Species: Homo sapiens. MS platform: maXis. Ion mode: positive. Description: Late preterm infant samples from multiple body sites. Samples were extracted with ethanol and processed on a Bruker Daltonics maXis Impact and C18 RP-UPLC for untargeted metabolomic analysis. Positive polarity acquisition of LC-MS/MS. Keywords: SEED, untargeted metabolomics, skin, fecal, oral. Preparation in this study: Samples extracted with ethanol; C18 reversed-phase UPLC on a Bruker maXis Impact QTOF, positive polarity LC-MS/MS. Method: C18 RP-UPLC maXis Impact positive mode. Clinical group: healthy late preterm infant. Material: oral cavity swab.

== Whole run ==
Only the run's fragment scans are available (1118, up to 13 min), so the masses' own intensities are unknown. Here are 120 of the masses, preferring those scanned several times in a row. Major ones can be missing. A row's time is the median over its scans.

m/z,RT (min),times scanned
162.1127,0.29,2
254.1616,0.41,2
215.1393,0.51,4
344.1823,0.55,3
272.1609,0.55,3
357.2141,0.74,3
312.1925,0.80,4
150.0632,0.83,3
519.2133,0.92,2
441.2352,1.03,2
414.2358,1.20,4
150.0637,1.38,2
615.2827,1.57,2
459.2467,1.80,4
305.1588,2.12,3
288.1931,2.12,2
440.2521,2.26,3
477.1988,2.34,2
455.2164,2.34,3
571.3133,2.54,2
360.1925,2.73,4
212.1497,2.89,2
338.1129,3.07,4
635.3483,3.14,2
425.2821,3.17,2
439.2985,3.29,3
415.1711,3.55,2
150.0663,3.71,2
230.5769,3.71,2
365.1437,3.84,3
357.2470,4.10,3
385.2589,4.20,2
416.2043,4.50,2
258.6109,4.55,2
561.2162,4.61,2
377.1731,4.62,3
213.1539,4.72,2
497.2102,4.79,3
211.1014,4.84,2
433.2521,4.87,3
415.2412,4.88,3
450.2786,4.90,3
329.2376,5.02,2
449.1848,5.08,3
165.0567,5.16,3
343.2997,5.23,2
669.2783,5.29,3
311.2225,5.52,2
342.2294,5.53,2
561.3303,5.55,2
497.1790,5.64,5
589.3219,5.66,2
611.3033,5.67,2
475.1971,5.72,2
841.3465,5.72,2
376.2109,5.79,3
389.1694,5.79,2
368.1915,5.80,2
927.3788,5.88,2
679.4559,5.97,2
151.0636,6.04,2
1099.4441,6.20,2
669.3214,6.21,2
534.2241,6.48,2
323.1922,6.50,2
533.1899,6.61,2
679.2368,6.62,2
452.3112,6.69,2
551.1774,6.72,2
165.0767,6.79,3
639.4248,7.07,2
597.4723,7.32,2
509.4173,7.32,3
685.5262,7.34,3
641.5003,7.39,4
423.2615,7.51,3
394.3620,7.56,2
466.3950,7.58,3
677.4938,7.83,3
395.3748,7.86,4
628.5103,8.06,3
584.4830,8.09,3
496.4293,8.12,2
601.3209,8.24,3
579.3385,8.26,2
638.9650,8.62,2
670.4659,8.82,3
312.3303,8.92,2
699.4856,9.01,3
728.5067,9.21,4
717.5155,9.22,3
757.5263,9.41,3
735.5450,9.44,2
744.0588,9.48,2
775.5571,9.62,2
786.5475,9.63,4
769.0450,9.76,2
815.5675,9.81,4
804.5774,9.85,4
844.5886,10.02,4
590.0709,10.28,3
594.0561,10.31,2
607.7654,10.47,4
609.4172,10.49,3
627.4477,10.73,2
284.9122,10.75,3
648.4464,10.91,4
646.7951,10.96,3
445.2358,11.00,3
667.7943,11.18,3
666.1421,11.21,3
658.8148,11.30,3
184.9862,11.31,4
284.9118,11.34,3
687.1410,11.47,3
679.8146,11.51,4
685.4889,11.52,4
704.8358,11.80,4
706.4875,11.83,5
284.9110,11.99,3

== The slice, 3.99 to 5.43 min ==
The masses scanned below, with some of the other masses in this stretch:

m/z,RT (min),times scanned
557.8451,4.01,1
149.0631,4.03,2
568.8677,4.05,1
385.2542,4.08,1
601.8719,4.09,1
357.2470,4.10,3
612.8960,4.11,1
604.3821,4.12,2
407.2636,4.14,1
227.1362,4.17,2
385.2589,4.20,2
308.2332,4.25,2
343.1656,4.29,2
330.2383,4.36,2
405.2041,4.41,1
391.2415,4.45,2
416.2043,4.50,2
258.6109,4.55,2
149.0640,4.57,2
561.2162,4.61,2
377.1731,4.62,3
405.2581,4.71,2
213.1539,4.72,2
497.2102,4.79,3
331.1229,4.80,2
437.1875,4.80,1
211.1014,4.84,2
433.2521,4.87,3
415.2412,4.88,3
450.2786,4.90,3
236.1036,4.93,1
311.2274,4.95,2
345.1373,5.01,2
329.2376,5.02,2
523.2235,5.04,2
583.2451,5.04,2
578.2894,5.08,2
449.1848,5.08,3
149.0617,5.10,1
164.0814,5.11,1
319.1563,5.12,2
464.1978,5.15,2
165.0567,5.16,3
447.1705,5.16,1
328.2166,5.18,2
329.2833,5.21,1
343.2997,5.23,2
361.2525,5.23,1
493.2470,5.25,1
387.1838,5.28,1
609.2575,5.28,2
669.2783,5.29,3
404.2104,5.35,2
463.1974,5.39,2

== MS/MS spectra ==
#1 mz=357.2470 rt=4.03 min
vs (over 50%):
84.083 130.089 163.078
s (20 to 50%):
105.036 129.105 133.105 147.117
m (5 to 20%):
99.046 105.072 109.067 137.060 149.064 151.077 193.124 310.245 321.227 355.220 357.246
Mass differences fit 2 H2O to 321.227. Low-mass fragments fit 147.117 C11H15+.

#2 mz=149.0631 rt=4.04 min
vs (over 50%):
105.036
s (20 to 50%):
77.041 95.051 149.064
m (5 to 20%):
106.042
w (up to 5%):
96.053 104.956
Candidate ion formulas, none certain: C6H13O2S+, score 0.67. If right, neutral C6H12O2S, [M+H]+. If C6H13O2S+: peaks explained: 105.036 C4H9OS+, 95.051 C6H7O+, 77.041 C3H9S+.

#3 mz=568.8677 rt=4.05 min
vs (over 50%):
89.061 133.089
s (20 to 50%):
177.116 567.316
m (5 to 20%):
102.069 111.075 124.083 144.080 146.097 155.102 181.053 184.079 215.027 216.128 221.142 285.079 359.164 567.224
Low-mass fragments fit 146.097 C10H12N+.

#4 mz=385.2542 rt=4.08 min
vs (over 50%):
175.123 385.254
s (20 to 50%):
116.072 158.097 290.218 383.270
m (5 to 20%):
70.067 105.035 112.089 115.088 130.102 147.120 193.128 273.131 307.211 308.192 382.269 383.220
Ion C17H33N6O4+, likely [M+H]+ of C17H32N6O4; structure open. This scan alone may not settle the call. Confidence 0.71.
Peak assignments: 115.088 = C5H11N2O+; 158.097 = C11H12N+; 175.123 = C11H15N2+; 193.128 = C6H17N4O3+; 273.131 = C9H17N6O4+; 290.218 = C12H28N5O3+; 307.211 = C11H27N6O4+; 385.254 = precursor

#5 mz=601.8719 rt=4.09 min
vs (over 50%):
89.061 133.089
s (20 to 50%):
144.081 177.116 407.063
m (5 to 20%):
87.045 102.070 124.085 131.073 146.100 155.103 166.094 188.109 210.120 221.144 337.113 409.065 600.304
Low-mass fragments fit 89.061 C4H9O2+, 87.045 C4H7O2+. Often a marker: 89.061 (polyethylene glycol unit); isomers are possible.

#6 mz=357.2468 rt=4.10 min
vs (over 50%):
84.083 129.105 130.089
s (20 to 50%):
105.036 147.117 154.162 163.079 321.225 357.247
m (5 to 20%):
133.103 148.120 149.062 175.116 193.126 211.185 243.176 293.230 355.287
Mass differences fit 2 H2O to 321.225. Low-mass fragments fit 147.117 C11H15+.

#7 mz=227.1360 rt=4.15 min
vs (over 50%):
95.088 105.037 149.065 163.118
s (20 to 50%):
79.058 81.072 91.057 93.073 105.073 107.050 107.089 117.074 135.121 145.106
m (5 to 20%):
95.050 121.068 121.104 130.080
Mass differences fit CH2O2 + H2O to 163.118.

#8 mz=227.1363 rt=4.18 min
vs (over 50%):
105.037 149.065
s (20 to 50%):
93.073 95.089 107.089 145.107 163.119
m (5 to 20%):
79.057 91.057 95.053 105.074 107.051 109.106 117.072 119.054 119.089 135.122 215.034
Mass differences fit CH2O2 + H2O to 163.119.

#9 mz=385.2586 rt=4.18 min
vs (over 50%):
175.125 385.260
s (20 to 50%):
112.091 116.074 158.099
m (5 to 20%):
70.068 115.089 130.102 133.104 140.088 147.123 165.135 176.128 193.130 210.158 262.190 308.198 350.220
Ion formula probably C17H33N6O4+. This scan alone may not settle the call. Much of the strong signal is not assigned to this ion.

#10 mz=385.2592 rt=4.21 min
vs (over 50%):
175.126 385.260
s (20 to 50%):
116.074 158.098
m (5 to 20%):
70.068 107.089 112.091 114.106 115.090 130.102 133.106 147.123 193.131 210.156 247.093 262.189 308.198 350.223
Ion C17H33N6O4+, likely [M+H]+ of C17H32N6O4; structure open. Much of the strong signal is not assigned to this ion.

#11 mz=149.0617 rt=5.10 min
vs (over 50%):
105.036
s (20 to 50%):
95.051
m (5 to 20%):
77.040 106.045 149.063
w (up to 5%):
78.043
The ion is C9H9O2+. This scan alone may not settle the call. Much of the strong signal is not assigned to this ion.

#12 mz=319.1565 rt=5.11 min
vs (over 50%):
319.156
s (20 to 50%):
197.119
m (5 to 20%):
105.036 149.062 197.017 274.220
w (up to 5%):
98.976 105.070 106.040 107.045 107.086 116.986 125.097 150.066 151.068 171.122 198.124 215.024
Low-mass fragments fit 107.086 C8H11+, 105.070 C8H9+.

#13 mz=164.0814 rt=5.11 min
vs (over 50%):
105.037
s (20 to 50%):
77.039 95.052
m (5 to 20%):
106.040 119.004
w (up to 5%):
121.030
Ion formula probably C8H10N3O+. Much of the strong signal is not assigned to this ion.

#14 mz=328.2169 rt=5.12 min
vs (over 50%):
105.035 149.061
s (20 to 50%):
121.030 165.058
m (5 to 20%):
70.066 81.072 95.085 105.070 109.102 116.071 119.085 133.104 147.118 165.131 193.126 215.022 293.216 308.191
Low-mass fragments fit 116.071 C5H10NO2+, 109.102 C8H13+, 70.066 C4H8N+.

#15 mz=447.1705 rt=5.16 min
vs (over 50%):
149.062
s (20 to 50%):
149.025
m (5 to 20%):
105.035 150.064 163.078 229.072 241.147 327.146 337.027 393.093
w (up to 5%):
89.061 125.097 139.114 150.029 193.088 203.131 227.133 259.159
Ion formula probably C23H27O9+. This ion alone may not settle the call. Much of the strong signal is not assigned to this ion.

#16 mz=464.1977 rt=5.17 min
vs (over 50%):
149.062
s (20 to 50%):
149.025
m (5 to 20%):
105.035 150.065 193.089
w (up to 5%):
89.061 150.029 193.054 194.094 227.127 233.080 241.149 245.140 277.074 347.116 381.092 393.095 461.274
The ion is C23H30NO9+. This scan alone may not settle the call. Much of the strong signal is not assigned to this ion.

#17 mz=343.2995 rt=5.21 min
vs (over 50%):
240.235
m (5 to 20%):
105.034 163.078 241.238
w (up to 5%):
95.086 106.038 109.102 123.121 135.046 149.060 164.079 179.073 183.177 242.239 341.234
Ion formula probably C19H39N2O3+. This scan alone may not settle the call. Much of the strong signal is not assigned to this ion.

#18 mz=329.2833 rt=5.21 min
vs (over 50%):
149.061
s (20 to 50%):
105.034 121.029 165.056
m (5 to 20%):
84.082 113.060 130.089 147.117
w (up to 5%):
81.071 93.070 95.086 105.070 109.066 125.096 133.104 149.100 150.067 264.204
Ion formula probably C18H37N2O3+. Confidence 0.72.
Peak assignments: 84.082 = C5H10N+; 105.034 = C7H5O+; 113.060 = C6H9O2+; 121.029 = C7H5O2+; 125.096 = C8H13O+; 147.117 = C11H15+; 149.061 = C9H9O2+
Structure candidates for C18H36N2O3 [M+H]+, most likely first: Lauroyl Lysine, CCCCCCCCCCCC(=O)NCCCCC(N)C(=O)O: 0.09; Lys-C12:0, CCCCCCCCCCCC(=O)NC(CCCCN)C(=O)O: 0.07; other: 0.84

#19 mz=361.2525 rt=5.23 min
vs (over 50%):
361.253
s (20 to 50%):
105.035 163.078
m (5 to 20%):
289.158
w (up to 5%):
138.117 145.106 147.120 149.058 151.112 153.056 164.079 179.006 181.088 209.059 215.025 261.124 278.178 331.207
Candidate ion formulas, none certain: C18H37N2O3S+, score 0.15.

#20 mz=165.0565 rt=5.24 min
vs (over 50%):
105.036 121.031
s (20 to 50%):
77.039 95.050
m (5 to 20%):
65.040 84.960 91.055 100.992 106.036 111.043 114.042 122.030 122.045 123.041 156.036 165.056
The ion is C9H9O3+. This scan alone may not settle the call. Much of the strong signal is not assigned to this ion.

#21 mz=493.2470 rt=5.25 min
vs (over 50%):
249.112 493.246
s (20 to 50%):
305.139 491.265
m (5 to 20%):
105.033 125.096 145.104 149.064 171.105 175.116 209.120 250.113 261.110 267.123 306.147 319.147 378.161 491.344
Ion formula probably C24H38NaO9+. This scan alone may not settle the call.

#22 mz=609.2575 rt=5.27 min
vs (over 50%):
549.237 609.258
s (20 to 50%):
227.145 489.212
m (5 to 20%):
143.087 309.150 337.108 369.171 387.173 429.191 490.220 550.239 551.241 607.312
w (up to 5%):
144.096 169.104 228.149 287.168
Ion C28H42NaO13+, likely [M+Na]+ of C28H42O13; structure open. This scan alone may not settle the call. Confidence 0.89.
Peak assignments: 143.087 = C11H11+; 227.145 = C16H19O+; 309.150 = C20H21O3+; 337.108 = C11H22NaO10+; 369.171 = C20H26NaO5+; 429.191 = C22H30NaO7+; 549.237 = C28H37O11+; 609.258 = precursor

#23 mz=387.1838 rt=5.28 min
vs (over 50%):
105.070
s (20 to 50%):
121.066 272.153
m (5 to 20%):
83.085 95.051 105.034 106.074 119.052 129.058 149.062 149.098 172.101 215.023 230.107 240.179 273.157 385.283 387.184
Ion C22H27O6+, likely [M+H]+ of C22H26O6; structure open. This scan alone may not settle the call. Confidence 0.86.
Peak assignments: 83.085 = C6H11+; 105.034 = C7H5O+; 105.070 = C8H9+; 121.066 = C8H9O+; 387.184 = precursor
Structure candidates for C22H26O6 [M+H]+, most likely first: Cc1ccc(C2OC3COC(c4ccc(C)cc4)OC3C(C(O)CO)O2)cc1: 0.46; Cc1ccc(C2OCC(C3OC(c4ccc(C)cc4)OC3C(O)CO)O2)cc1: 0.05; Cc1ccc(C2OCC(C(O)C(O)C3COC(c4ccc(C)cc4)O3)O2)cc1: 0.03; other: 0.46

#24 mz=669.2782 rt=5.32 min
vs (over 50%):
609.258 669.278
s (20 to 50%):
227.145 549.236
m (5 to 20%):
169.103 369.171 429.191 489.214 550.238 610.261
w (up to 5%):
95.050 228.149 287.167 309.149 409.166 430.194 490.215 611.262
Ion formula probably C30H46NaO15+. Confidence 0.69.
Peak assignments: 95.050 = C6H7O+; 169.103 = C13H13+; 287.167 = C18H23O3+; 369.171 = C20H26NaO5+; 429.191 = C22H30NaO7+; 549.236 = C28H37O11+; 669.278 = precursor

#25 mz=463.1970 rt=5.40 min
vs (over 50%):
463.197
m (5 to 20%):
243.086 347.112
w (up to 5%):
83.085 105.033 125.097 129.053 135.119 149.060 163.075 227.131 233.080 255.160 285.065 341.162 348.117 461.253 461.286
Ion formula probably C22H32NaO9+. This scan alone may not settle the call. Confidence 0.77.
Peak assignments: 83.085 = C6H11+; 105.033 = C7H5O+; 125.097 = C8H13O+; 149.060 = C9H9O2+; 163.075 = C10H11O2+; 255.160 = C14H23O4+; 341.162 = C17H25O7+; 347.112 = C16H20NaO7+; 463.197 = precursor

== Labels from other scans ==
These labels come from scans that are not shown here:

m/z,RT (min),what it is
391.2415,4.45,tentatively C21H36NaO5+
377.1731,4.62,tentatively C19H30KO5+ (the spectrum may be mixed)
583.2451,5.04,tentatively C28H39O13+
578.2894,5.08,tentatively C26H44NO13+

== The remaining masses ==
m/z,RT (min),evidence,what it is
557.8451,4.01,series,"likely a PEG-type polymer or detergent, one of a series 44.026 Da apart in neutral mass"
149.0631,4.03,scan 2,unknown
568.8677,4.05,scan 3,unknown
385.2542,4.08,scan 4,probably C17H32N6O4 [M+H]+
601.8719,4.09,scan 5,unknown
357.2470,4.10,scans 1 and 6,unknown
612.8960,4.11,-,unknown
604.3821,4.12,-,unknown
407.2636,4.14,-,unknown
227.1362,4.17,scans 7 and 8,unknown
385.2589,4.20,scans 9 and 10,probably C17H32N6O4 [M+H]+ (the spectrum may be mixed)
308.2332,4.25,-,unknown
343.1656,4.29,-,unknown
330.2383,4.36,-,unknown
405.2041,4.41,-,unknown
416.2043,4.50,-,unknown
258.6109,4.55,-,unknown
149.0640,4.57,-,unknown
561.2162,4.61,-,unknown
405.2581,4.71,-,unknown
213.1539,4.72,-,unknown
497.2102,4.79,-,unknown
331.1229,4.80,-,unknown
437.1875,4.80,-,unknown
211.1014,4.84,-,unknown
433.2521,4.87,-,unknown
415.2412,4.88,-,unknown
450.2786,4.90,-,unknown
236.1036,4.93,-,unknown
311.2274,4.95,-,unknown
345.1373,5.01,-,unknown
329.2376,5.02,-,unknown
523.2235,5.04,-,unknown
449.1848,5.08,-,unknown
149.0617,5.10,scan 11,probably C9H9O2+ (the spectrum may be mixed)
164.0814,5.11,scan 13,tentatively C8H10N3O+ (the spectrum may be mixed)
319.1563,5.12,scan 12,unknown
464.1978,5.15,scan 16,probably C23H30NO9+ (the spectrum may be mixed)
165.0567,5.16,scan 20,probably C9H9O3+ (the spectrum may be mixed)
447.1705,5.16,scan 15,tentatively C23H27O9+ (the spectrum may be mixed)
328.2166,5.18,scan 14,unknown
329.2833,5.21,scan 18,tentatively C18H37N2O3+
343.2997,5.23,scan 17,tentatively C19H39N2O3+ (the spectrum may be mixed)
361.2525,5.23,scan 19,unknown
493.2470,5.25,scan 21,tentatively C24H38NaO9+
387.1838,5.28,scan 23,probably C22H26O6 [M+H]+
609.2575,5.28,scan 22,probably C28H42O13 [M+Na]+
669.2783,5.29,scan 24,tentatively C30H46NaO15+
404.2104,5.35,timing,probably [M+NH4]+ of the molecule that gives 387.1838 (C22H26O6)
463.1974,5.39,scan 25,tentatively C22H32NaO9+

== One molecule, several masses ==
- At 5.28 min, 2 masses probably come from one molecule, C22H26O6: 387.1838 [M+H]+ and 404.2104 [M+NH4]+.